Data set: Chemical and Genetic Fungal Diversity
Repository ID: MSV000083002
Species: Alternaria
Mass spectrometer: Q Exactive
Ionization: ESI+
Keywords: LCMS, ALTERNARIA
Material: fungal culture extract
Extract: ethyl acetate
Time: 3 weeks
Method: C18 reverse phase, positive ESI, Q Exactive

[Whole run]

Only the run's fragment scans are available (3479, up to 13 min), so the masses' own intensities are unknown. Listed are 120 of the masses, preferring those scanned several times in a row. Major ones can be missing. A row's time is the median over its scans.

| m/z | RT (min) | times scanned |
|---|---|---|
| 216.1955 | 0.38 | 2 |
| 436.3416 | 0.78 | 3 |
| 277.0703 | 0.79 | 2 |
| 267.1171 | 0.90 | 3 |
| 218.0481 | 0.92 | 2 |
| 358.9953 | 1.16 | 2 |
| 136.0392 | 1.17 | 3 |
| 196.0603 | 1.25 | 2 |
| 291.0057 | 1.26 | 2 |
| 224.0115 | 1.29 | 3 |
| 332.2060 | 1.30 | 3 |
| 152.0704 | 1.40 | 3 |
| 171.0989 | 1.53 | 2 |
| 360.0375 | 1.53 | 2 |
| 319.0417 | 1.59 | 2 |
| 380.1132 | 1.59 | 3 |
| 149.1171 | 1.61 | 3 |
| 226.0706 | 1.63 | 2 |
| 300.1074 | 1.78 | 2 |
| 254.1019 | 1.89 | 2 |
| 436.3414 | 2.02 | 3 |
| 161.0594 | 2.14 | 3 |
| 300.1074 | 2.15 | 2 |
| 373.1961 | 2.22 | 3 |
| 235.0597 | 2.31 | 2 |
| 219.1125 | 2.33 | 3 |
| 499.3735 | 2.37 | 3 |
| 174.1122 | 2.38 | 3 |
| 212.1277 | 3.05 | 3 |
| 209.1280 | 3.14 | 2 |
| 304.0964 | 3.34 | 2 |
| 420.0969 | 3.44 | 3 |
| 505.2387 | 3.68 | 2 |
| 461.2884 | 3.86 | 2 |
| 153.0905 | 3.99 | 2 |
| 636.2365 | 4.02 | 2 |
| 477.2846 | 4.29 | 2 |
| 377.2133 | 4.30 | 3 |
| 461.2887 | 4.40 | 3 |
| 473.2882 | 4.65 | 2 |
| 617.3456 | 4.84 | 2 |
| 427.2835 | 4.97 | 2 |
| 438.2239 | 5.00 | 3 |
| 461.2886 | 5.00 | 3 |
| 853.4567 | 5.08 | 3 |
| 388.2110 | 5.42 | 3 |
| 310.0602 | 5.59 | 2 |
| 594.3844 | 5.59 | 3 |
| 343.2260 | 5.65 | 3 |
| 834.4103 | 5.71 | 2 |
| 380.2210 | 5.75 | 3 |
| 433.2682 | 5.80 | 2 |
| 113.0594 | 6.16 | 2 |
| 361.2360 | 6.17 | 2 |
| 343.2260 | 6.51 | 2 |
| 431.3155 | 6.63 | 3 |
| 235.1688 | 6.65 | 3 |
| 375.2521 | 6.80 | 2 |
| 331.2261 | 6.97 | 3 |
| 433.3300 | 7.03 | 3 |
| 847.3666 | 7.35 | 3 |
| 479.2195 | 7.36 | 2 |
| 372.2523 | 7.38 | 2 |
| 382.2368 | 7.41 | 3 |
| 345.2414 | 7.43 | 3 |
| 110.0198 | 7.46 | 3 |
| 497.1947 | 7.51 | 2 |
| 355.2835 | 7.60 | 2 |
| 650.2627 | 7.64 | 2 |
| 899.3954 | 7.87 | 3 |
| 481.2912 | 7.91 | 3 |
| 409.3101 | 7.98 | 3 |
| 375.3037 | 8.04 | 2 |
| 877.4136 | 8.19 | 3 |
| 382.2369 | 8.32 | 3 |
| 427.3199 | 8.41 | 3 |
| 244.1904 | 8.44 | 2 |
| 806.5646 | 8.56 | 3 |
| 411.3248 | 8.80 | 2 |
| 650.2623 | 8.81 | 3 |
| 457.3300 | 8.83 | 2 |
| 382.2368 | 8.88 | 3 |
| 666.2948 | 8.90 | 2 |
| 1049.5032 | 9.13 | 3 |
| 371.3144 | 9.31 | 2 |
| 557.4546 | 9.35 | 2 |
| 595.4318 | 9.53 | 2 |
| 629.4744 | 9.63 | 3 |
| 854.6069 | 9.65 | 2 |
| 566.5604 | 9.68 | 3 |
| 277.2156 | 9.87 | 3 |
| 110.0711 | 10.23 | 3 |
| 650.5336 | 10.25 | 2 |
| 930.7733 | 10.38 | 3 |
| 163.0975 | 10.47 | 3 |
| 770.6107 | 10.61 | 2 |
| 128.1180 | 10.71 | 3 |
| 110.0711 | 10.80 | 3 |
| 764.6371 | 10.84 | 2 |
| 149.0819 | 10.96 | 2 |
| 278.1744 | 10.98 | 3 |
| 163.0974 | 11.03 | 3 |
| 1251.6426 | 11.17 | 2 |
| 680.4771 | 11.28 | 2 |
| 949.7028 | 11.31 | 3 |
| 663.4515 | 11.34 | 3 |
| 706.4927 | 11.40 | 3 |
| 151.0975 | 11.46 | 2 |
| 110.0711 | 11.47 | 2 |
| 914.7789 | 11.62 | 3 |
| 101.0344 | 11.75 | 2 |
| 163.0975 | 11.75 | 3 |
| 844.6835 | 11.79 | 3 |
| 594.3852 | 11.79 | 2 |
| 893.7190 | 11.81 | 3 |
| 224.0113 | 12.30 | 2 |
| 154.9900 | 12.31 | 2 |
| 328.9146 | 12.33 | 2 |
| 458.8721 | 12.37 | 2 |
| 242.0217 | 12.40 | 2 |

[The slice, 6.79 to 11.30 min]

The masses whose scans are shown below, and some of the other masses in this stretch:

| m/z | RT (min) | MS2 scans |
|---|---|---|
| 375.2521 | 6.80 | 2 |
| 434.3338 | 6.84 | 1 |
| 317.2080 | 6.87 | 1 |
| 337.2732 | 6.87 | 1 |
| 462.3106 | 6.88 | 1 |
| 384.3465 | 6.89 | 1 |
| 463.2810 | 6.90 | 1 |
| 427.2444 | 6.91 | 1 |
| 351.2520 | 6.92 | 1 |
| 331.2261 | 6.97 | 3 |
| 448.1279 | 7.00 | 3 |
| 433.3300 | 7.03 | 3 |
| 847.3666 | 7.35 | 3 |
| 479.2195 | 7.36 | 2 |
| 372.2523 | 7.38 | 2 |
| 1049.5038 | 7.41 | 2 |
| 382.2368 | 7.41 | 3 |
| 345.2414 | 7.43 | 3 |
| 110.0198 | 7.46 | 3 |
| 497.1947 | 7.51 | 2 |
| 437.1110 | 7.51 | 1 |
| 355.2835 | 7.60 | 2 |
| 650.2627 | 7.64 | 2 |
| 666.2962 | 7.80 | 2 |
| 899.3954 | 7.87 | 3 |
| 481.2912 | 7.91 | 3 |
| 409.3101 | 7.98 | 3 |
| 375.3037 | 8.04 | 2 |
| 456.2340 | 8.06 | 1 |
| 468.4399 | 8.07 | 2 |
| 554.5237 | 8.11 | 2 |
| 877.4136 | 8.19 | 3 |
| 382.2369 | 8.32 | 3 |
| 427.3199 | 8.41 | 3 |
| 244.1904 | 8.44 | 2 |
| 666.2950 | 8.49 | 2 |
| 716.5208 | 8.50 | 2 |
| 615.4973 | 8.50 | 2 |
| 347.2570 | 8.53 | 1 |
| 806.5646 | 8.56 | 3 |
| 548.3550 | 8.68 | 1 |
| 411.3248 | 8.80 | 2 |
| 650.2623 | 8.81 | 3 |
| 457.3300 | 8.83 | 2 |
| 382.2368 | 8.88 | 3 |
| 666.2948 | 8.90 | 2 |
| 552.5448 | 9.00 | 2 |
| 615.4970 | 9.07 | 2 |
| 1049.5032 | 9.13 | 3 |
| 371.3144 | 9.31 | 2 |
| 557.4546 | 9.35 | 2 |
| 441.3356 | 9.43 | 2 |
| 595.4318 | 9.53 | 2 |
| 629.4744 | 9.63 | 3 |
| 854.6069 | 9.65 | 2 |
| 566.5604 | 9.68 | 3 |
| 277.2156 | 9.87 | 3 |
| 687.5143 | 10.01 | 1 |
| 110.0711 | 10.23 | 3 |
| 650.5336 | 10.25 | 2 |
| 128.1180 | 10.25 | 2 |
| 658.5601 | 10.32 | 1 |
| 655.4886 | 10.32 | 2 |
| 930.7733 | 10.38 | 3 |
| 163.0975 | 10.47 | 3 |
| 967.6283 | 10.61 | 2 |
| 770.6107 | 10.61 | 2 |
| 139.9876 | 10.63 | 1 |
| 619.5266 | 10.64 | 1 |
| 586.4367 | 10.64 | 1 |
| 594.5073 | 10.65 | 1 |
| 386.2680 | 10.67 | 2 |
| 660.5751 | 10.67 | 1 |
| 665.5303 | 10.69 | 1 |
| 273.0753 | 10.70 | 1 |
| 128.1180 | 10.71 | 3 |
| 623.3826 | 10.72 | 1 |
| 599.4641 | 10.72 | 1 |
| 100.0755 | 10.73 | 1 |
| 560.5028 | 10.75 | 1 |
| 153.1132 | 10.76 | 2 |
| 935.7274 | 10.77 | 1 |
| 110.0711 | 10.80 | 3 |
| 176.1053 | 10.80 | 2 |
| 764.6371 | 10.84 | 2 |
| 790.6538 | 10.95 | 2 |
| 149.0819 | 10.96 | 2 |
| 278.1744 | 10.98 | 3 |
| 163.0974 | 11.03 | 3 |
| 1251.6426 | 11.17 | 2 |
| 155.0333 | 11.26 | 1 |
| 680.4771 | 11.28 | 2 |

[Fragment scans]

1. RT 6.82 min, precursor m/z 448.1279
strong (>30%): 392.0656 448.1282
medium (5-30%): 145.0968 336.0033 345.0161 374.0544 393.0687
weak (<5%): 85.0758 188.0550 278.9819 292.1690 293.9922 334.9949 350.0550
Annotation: Likely metal adduct ion. Confidence 0.50.

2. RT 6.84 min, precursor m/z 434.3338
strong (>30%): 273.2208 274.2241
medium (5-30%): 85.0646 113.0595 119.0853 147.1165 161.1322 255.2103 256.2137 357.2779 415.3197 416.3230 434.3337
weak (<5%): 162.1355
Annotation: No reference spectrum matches. Formula: undetermined. Fragments with one fitting formula: 161.1322 C12H17+, 147.1165 C11H15+, 119.0853 C9H11+, 113.0595 C6H9O2+, 85.0646 C5H9O+.

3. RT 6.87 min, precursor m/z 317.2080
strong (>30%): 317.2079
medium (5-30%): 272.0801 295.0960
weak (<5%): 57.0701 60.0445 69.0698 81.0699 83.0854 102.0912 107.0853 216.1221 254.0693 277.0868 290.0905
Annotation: Ion formula probably C18H30NaO3+. This scan alone may not settle the call.

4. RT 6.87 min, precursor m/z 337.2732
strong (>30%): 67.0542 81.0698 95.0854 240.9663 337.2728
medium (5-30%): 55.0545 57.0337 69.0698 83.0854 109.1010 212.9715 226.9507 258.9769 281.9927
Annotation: Ion formula C21H37O3+; adduct and structure open. Confidence 1.00.
Assigned peaks: m/z 55.0545 C4H7+; m/z 57.0337 C3H5O+; m/z 67.0542 C5H7+; m/z 69.0698 C5H9+; m/z 81.0698 C6H9+; m/z 83.0854 C6H11+; m/z 95.0854 C7H11+; m/z 109.1010 C8H13+; m/z 337.2728 precursor

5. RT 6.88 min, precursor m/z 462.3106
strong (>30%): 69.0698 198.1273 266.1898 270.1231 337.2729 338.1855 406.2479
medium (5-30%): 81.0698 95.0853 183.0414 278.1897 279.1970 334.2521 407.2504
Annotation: [M+H]+ of C29H39N3O2; probably echinulin, C=CC(C)(C)c1[nH]c2c(CC=C(C)C)cc(CC=C(C)C)cc2c1CC1N=C(O)C(C)N=C1O or a near isomer. Confidence 0.78.
Candidates for C29H39N3O2 [M+H]+, with the chance of each: echinulin, C=CC(C)(C)c1[nH]c2c(CC=C(C)C)cc(CC=C(C)C)cc2c1CC1N=C(O)C(C)N=C1O (42%); variecolorin L, C=CC(C)(C)c1[nH]c2ccc(CC=C(C)C)c(CC=C(C)C)c2c1CC1NC(=O)C(C)NC1=O (5%); C=CC(C)(C)c1[nH]c2cc(CC=C(C)C)c(CC=C(C)C)cc2c1CC1NC(=O)C(C)NC1=O (4%); Arestrictin B, C=CC(C)(C)c1[nH]c2c(CC=C(C)C)c(CC=C(C)C)ccc2c1CC1NC(=O)C(C)NC1=O (4%); other (45%)
Assigned peaks: m/z 69.0698 C5H9+; m/z 81.0698 C6H9+; m/z 95.0853 C7H11+; m/z 198.1273 C14H16N+; m/z 266.1898 C19H24N+; m/z 270.1231 C15H16N3O2+; m/z 278.1897 C20H24N+; m/z 279.1970 C20H25N+•; m/z 334.2521 C24H32N+; m/z 337.2729 C19H35N3O2+•; m/z 338.1855 C20H24N3O2+; m/z 406.2479 C25H32N3O2+

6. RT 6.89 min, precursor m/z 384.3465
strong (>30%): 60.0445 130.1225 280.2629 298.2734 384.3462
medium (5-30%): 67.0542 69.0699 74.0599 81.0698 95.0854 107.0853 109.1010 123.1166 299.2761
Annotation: Tentatively the lipid Cer 23:1;O2 (C23H45NO3, [M+H]+). Confidence 0.53.
Assigned peaks: m/z 60.0445 C2H6NO+; m/z 67.0542 C5H7+; m/z 69.0699 C5H9+; m/z 74.0599 C3H8NO+; m/z 81.0698 C6H9+; m/z 95.0854 C7H11+; m/z 107.0853 C8H11+; m/z 109.1010 C8H13+; m/z 123.1166 C9H15+; m/z 130.1225 C7H16NO+; m/z 280.2629 C18H34NO+; m/z 298.2734 C18H36NO2+; m/z 384.3462 precursor

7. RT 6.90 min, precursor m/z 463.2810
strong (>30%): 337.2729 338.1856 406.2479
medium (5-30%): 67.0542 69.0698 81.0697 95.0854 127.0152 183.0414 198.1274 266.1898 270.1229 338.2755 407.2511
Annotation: Tentatively CCCCCC=CCC=CCCCCCCCC(=O)OCC(O)COP(=O)(O)OCC or a related isomer (C23H43O7P, [M+H]+). Confidence 0.52.
Candidates for C23H43O7P [M+H]+, with the chance of each: CCCCCC=CCC=CCCCCCCCC(=O)OCC(O)COP(=O)(O)OCC (38%); other (62%)
Assigned peaks: m/z 67.0542 C5H7+; m/z 69.0698 C5H9+; m/z 81.0697 C6H9+; m/z 95.0854 C7H11+; m/z 127.0152 C2H8O4P+; m/z 183.0414 C5H12O5P+; m/z 337.2729 C21H37O3+

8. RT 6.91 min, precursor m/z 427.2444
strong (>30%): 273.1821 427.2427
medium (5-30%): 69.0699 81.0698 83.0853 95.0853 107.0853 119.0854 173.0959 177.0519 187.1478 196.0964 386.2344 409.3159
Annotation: Ion C24H36NaO5+, likely [M+Na]+ of C24H36O5; structure open. Confidence 0.85.
Assigned peaks: m/z 69.0699 C5H9+; m/z 81.0698 C6H9+; m/z 83.0853 C6H11+; m/z 95.0853 C7H11+; m/z 107.0853 C8H11+; m/z 119.0854 C9H11+; m/z 173.0959 C12H13O+; m/z 177.0519 C8H10NaO3+; m/z 187.1478 C14H19+; m/z 273.1821 C16H26NaO2+; m/z 427.2427 precursor

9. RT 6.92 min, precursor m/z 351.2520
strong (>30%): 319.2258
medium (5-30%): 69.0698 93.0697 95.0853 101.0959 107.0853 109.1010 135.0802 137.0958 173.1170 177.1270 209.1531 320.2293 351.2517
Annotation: Ion C21H35O4+, likely [M+H]+ of C21H34O4; structure open. Confidence 0.81.
Assigned peaks: m/z 69.0698 C5H9+; m/z 93.0697 C7H9+; m/z 95.0853 C7H11+; m/z 101.0959 C6H13O+; m/z 107.0853 C8H11+; m/z 109.1010 C8H13+; m/z 135.0802 C9H11O+; m/z 137.0958 C9H13O+; m/z 173.1170 C9H17O3+; m/z 177.1270 C12H17O+; m/z 209.1531 C13H21O2+; m/z 319.2258 C20H31O3+; m/z 351.2517 precursor

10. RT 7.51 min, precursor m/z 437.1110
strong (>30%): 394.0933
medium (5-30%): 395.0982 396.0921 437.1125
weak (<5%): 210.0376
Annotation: Ion C23H23ClNaO5+, likely [M+Na]+ of C23H23ClO5; structure open. This ion alone may not settle the call. Confidence 0.81.
Assigned peaks: m/z 394.0933 C21H20ClNaO4+•; m/z 437.1125 precursor

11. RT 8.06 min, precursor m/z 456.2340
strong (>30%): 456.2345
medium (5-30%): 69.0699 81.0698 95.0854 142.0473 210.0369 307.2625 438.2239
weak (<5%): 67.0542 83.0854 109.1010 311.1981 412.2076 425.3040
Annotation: Ion C24H35NNaO6+, likely [M+Na]+ of C24H35NO6; structure open. Confidence 0.95.
Assigned peaks: m/z 67.0542 C5H7+; m/z 69.0699 C5H9+; m/z 81.0698 C6H9+; m/z 83.0854 C6H11+; m/z 95.0854 C7H11+; m/z 109.1010 C8H13+; m/z 142.0473 C4H9NNaO3+; m/z 210.0369 C7H9NNaO5+; m/z 311.1981 C19H28NaO2+; m/z 412.2076 C22H31NNaO5+; m/z 438.2239 C24H33NNaO5+; m/z 456.2345 precursor

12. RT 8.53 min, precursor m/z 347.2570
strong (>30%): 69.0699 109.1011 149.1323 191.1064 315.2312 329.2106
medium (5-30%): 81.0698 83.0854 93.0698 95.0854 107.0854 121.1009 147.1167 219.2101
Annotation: Ion formula C22H35O3+; adduct and structure open. Confidence 1.00.
Assigned peaks: m/z 69.0699 C5H9+; m/z 81.0698 C6H9+; m/z 83.0854 C6H11+; m/z 93.0698 C7H9+; m/z 95.0854 C7H11+; m/z 107.0854 C8H11+; m/z 109.1011 C8H13+; m/z 121.1009 C9H13+; m/z 147.1167 C11H15+; m/z 149.1323 C11H17+; m/z 191.1064 C12H15O2+; m/z 219.2101 C16H27+; m/z 315.2312 C21H31O2+

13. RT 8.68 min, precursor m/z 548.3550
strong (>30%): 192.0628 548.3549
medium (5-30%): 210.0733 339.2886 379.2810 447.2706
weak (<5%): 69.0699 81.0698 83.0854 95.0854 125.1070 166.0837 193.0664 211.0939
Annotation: Ion C29H51NNaO7+, likely [M+Na]+ of C29H51NO7; structure open. Confidence 0.94.
Assigned peaks: m/z 69.0699 C5H9+; m/z 95.0854 C7H11+; m/z 192.0628 C8H11NNaO3+; m/z 210.0733 C8H13NNaO4+; m/z 339.2886 C21H39O3+; m/z 379.2810 C21H40NaO4+; m/z 447.2706 C24H40NaO6+; m/z 548.3549 precursor

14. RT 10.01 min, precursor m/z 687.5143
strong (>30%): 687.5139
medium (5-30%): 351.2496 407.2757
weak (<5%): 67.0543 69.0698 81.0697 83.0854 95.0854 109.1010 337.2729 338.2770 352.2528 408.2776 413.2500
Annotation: Ion C40H72NaO7+, likely [M+Na]+ of C40H72O7; structure open. This ion alone may not settle the call. Confidence 0.91.
Assigned peaks: m/z 67.0543 C5H7+; m/z 69.0698 C5H9+; m/z 81.0697 C6H9+; m/z 83.0854 C6H11+; m/z 95.0854 C7H11+; m/z 109.1010 C8H13+; m/z 337.2729 C21H37O3+; m/z 351.2496 C19H36NaO4+; m/z 407.2757 C22H40NaO5+; m/z 687.5139 precursor

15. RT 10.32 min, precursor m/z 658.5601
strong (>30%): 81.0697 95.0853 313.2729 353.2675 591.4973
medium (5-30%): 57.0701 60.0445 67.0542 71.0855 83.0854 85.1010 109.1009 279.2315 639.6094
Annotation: Ion formula C38H76NO7+; adduct and structure open. Confidence 0.99.
Assigned peaks: m/z 57.0701 C4H9+; m/z 67.0542 C5H7+; m/z 71.0855 C5H11+; m/z 81.0697 C6H9+; m/z 83.0854 C6H11+; m/z 85.1010 C6H13+; m/z 95.0853 C7H11+; m/z 109.1009 C8H13+; m/z 279.2315 C18H31O2+; m/z 313.2729 C19H37O3+; m/z 353.2675 C21H37O4+; m/z 591.4973 C37H67O5+

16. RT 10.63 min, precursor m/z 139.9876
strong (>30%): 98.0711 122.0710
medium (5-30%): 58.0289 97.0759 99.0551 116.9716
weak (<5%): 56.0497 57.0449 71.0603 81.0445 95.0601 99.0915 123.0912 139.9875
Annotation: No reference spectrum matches. Formula: undetermined.

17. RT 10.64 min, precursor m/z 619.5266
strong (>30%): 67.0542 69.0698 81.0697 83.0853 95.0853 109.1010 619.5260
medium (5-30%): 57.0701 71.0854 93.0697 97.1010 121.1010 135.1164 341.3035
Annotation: Ion C39H71O5+, likely [M+H]+ of C39H70O5; structure open. Confidence 0.80.
Assigned peaks: m/z 57.0701 C4H9+; m/z 67.0542 C5H7+; m/z 69.0698 C5H9+; m/z 71.0854 C5H11+; m/z 81.0697 C6H9+; m/z 83.0853 C6H11+; m/z 93.0697 C7H9+; m/z 95.0853 C7H11+; m/z 97.1010 C7H13+; m/z 109.1010 C8H13+; m/z 121.1010 C9H13+; m/z 135.1164 C10H15+; m/z 341.3035 C21H41O3+; m/z 619.5260 precursor

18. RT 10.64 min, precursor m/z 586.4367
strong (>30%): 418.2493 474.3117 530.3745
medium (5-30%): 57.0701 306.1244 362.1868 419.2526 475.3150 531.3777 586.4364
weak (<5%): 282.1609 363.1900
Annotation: Ion C36H61NO3P+, likely [M+H]+ of C36H60NO3P; structure open. Confidence 0.83. Class: Benzene and substituted derivatives.
Candidates for C36H60NO3P [M+H]+, with the chance of each: CCCCN(CCCC)P(=O)(Oc1ccc(C(C)(C)C)cc1C(C)(C)C)Oc1ccc(C(C)(C)C)cc1C(C)(C)C (in silico) (11%); CC(C)(C)c1cc(C(C)(C)C)c(OP(N)(=O)Oc2c(C(C)(C)C)cc(C(C)(C)C)cc2C(C)(C)C)c(C(C)(C)C)c1 (in silico) (3%); other (86%)
Assigned peaks: m/z 57.0701 C4H9+; m/z 306.1244 C16H21NO3P+; m/z 362.1868 C20H29NO3P+; m/z 418.2493 C24H37NO3P+; m/z 474.3117 C28H45NO3P+; m/z 530.3745 C32H53NO3P+; m/z 586.4364 precursor

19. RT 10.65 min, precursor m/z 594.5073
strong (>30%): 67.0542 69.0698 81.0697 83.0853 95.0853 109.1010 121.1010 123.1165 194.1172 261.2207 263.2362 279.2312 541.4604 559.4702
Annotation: Ion formula probably C36H68NO5+. Confidence 0.88.
Assigned peaks: m/z 67.0542 C5H7+; m/z 69.0698 C5H9+; m/z 81.0697 C6H9+; m/z 83.0853 C6H11+; m/z 95.0853 C7H11+; m/z 109.1010 C8H13+; m/z 121.1010 C9H13+; m/z 123.1165 C9H15+; m/z 194.1172 C11H16NO2+; m/z 261.2207 C18H29O+; m/z 263.2362 C18H31O+; m/z 279.2312 C18H31O2+; m/z 541.4604 C36H61O3+; m/z 559.4702 C36H63O4+

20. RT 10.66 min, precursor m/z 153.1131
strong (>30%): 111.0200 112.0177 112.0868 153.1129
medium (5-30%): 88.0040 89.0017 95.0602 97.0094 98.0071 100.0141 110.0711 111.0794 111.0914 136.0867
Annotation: Ion formula C7H13N4+; adduct and structure open.

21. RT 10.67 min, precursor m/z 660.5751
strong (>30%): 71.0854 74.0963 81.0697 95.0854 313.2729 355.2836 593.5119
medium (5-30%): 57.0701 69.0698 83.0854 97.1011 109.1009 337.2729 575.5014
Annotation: Ion formula probably C38H78NO7+. This ion alone may not settle the call. Confidence 0.67.
Assigned peaks: m/z 57.0701 C4H9+; m/z 69.0698 C5H9+; m/z 71.0854 C5H11+; m/z 81.0697 C6H9+; m/z 83.0854 C6H11+; m/z 95.0854 C7H11+; m/z 97.1011 C7H13+; m/z 109.1009 C8H13+; m/z 313.2729 C19H37O3+; m/z 337.2729 C21H37O3+; m/z 355.2836 C21H39O4+; m/z 575.5014 C37H67O4+; m/z 593.5119 C37H69O5+

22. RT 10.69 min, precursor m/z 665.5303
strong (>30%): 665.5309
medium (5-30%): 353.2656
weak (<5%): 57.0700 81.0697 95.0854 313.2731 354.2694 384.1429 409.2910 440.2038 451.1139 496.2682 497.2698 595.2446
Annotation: Ion formula probably C38H74NaO7+.
Assigned peaks: m/z 57.0700 C4H9+; m/z 81.0697 C6H9+; m/z 95.0854 C7H11+; m/z 313.2731 C19H37O3+; m/z 353.2656 C19H38NaO4+; m/z 409.2910 C22H42NaO5+; m/z 665.5309 precursor

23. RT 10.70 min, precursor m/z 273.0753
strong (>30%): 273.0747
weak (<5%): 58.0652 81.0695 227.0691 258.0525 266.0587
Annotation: Ion formula C15H13O5+; adduct and structure open.

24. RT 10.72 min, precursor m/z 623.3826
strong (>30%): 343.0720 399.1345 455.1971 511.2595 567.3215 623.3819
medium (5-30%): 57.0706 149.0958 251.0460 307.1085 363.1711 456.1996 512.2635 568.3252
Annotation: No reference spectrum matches. Formula: undetermined. Neutral losses: C4H8 to 567.3215. Fragments with one fitting formula: 149.0958 C10H13O+.

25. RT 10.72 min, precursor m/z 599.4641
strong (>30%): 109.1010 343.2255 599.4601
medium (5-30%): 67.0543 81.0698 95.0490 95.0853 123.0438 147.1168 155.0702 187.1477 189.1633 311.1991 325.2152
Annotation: Ion C36H64NaO5+, likely [M+Na]+ of C36H64O5; structure open. This ion alone may not settle the call. Confidence 0.79.
Assigned peaks: m/z 67.0543 C5H7+; m/z 81.0698 C6H9+; m/z 95.0490 C6H7O+; m/z 95.0853 C7H11+; m/z 109.1010 C8H13+; m/z 123.0438 C7H7O2+; m/z 147.1168 C11H15+; m/z 155.0702 C8H11O3+; m/z 187.1477 C14H19+; m/z 189.1633 C14H21+; m/z 311.1991 C21H27O2+; m/z 325.2152 C22H29O2+; m/z 599.4601 precursor

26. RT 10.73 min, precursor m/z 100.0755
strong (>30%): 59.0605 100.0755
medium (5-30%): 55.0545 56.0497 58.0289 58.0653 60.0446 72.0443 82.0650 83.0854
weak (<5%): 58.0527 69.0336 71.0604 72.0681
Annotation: Ion formula C5H10NO+; adduct and structure open. Confidence 0.99.
Assigned peaks: m/z 55.0545 C4H7+; m/z 56.0497 C3H6N+; m/z 58.0289 C2H4NO+; m/z 58.0653 C3H8N+; m/z 60.0446 C2H6NO+; m/z 69.0336 C4H5O+; m/z 72.0443 C3H6NO+; m/z 82.0650 C5H8N+; m/z 100.0755 precursor

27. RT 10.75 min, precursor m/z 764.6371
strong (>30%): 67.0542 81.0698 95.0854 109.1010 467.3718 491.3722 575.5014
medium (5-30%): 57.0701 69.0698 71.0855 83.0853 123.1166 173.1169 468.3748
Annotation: Ion formula probably C46H86NO7+.
Assigned peaks: m/z 57.0701 C4H9+; m/z 67.0542 C5H7+; m/z 69.0698 C5H9+; m/z 71.0855 C5H11+; m/z 81.0698 C6H9+; m/z 83.0853 C6H11+; m/z 95.0854 C7H11+; m/z 109.1010 C8H13+; m/z 123.1166 C9H15+; m/z 173.1169 C9H17O3+; m/z 467.3718 C28H51O5+; m/z 491.3722 C30H51O5+; m/z 575.5014 C37H67O4+

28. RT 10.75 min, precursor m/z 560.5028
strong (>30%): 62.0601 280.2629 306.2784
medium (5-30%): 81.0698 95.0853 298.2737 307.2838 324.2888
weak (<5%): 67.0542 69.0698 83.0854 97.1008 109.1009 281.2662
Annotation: Ion formula probably C36H66NO3+. Confidence 0.59.
Assigned peaks: m/z 62.0601 C2H8NO+; m/z 69.0698 C5H9+; m/z 81.0698 C6H9+; m/z 83.0854 C6H11+; m/z 95.0853 C7H11+; m/z 280.2629 C18H34NO+; m/z 298.2737 C18H36NO2+; m/z 306.2784 C20H36NO+; m/z 324.2888 C20H38NO2+

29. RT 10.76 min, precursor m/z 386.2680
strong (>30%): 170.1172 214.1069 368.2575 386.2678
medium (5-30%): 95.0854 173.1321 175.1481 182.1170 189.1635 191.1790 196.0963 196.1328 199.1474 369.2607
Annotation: Ion C24H36NO3+, likely [M+H]+ of C24H35NO3; structure open. Confidence 0.92.
Assigned peaks: m/z 95.0854 C7H11+; m/z 170.1172 C9H16NO2+; m/z 173.1321 C13H17+; m/z 175.1481 C13H19+; m/z 182.1170 C10H16NO2+; m/z 189.1635 C14H21+; m/z 191.1790 C14H23+; m/z 196.0963 C10H14NO3+; m/z 196.1328 C11H18NO2+; m/z 199.1474 C15H19+; m/z 368.2575 C24H34NO2+; m/z 386.2678 precursor

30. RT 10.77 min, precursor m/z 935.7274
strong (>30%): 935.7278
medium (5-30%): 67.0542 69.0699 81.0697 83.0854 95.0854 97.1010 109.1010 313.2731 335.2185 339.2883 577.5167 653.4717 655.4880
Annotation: Ion formula probably C57H100NaO8+.
Assigned peaks: m/z 67.0542 C5H7+; m/z 69.0699 C5H9+; m/z 81.0697 C6H9+; m/z 83.0854 C6H11+; m/z 95.0854 C7H11+; m/z 97.1010 C7H13+; m/z 109.1010 C8H13+; m/z 313.2731 C19H37O3+; m/z 335.2185 C18H32NaO4+; m/z 339.2883 C21H39O3+; m/z 653.4717 C39H66NaO6+; m/z 655.4880 C39H68NaO6+; m/z 935.7278 precursor

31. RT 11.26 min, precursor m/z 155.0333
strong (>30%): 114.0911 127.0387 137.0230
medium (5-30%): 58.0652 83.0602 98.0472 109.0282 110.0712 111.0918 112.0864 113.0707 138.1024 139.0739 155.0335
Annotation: Ion C7H7O4+, likely [M+H]+ of C7H6O4; structure open. Confidence 0.94.
Candidates for C7H6O4 [M+H]+, with the chance of each: Xylaric acid, O=C(O)Cc1coccc1=O (8%); 2,3-Dihydroxybenzoic acid, O=C(O)c1cccc(O)c1O (5%); 3,7-Dihydroxytropolone, O=c1c(O)cccc(O)c1O (3%); other (84%)
Assigned peaks: m/z 109.0282 C6H5O2+; m/z 127.0387 C6H7O3+; m/z 137.0230 C7H5O3+; m/z 155.0335 precursor

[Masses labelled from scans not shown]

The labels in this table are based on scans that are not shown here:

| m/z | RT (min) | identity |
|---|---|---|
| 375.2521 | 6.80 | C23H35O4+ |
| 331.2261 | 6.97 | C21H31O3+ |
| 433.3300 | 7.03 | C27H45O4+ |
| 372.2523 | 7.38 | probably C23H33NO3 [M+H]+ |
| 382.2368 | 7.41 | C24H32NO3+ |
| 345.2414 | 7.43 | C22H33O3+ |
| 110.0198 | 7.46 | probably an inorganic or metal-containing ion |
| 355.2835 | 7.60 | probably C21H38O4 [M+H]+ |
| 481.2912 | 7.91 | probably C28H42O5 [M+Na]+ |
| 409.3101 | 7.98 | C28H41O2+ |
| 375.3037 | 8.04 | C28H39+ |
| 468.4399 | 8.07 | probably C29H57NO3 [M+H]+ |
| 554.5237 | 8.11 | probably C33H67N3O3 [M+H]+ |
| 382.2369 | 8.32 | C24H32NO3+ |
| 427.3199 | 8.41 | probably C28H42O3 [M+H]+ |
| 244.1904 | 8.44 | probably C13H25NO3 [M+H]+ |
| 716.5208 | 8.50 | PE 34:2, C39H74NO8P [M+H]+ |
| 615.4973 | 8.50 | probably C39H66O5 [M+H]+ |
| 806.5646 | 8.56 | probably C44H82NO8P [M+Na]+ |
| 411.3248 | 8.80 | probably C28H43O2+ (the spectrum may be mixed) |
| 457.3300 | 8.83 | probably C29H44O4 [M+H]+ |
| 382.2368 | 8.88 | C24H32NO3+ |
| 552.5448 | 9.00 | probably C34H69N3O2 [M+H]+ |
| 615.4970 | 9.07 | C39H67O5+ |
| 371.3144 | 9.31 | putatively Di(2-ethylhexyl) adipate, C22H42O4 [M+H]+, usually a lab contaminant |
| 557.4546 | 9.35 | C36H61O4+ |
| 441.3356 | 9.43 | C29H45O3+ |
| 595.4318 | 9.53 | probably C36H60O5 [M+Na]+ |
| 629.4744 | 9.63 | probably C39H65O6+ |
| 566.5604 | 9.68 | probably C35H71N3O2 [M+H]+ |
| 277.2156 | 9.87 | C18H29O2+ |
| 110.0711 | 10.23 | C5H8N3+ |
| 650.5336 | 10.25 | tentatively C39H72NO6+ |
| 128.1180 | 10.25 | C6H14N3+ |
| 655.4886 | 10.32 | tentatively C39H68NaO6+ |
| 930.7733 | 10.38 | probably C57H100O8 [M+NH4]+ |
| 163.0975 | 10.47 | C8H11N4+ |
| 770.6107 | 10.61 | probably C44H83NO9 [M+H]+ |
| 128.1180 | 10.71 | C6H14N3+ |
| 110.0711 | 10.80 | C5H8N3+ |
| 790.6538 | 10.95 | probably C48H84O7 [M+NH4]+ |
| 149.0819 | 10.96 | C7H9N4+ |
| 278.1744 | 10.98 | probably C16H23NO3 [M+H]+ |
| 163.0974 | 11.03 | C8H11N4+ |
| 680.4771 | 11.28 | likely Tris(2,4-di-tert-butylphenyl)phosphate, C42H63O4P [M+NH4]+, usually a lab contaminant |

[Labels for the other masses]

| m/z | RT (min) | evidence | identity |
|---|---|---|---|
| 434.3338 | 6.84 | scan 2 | no label |
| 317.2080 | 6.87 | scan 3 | tentatively C18H30NaO3+ |
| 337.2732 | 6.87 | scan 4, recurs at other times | C21H37O3+ (perhaps background, or a peak's tail) |
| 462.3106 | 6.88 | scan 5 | likely echinulin or an isomer, C29H39N3O2 [M+H]+ |
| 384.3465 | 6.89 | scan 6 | tentatively Cer 23:1;O2, C23H45NO3 [M+H]+ |
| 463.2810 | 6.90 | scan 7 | tentatively CCCCCC=CCC=CCCCCCCCC(=O)OCC(O)COP(=O)(O)OCC or an isomer, C23H43O7P [M+H]+ |
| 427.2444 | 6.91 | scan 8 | probably C24H36O5 [M+Na]+ |
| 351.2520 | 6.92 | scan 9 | probably C21H34O4 [M+H]+ |
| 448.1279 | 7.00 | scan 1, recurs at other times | probably a metal adduct ion (perhaps background, or a peak's tail) |
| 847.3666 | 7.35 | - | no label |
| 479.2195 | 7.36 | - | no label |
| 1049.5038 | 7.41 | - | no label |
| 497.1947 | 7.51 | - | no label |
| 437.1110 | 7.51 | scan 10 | probably C23H23ClO5 [M+Na]+ |
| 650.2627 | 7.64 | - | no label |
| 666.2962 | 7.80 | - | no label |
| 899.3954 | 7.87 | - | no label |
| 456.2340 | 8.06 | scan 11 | probably C24H35NO6 [M+Na]+ |
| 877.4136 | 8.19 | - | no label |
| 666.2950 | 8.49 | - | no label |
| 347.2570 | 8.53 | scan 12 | C22H35O3+ |
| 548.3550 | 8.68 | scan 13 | probably C29H51NO7 [M+Na]+ |
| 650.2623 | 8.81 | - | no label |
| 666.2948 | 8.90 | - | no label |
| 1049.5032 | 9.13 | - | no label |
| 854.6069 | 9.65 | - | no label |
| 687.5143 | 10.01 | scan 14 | probably C40H72O7 [M+Na]+ |
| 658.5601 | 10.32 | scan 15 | C38H76NO7+ |
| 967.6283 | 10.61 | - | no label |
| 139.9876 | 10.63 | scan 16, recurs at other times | no label (perhaps background, or a peak's tail) |
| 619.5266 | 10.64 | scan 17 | probably C39H70O5 [M+H]+ |
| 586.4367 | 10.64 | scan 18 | probably C36H60NO3P [M+H]+ |
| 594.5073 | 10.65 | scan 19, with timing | probably [M+NH4]+ of the molecule that gives 599.4641 (C36H64O5) |
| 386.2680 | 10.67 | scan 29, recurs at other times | probably C24H35NO3 [M+H]+ (perhaps background, or a peak's tail) |
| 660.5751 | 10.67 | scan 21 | tentatively C38H78NO7+ |
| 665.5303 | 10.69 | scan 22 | tentatively C38H74NaO7+ |
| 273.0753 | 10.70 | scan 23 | probably C15H13O5+ |
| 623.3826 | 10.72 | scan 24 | no label |
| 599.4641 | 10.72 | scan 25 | probably C36H64O5 [M+Na]+ |
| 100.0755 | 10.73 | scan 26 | C5H10NO+ |
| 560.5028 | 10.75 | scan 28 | tentatively C36H66NO3+ |
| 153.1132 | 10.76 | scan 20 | probably C7H13N4+ |
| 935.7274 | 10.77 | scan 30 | tentatively C57H100NaO8+ |
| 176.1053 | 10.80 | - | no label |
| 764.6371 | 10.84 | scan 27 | tentatively C46H86NO7+ |
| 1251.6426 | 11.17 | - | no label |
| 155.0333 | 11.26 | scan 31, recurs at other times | probably C7H6O4 [M+H]+ (perhaps background, or a peak's tail) |

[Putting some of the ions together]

- At 10.72 min, 2 masses probably come from one molecule, C36H64O5: 599.4641 [M+Na]+ and 594.5073 [M+NH4]+.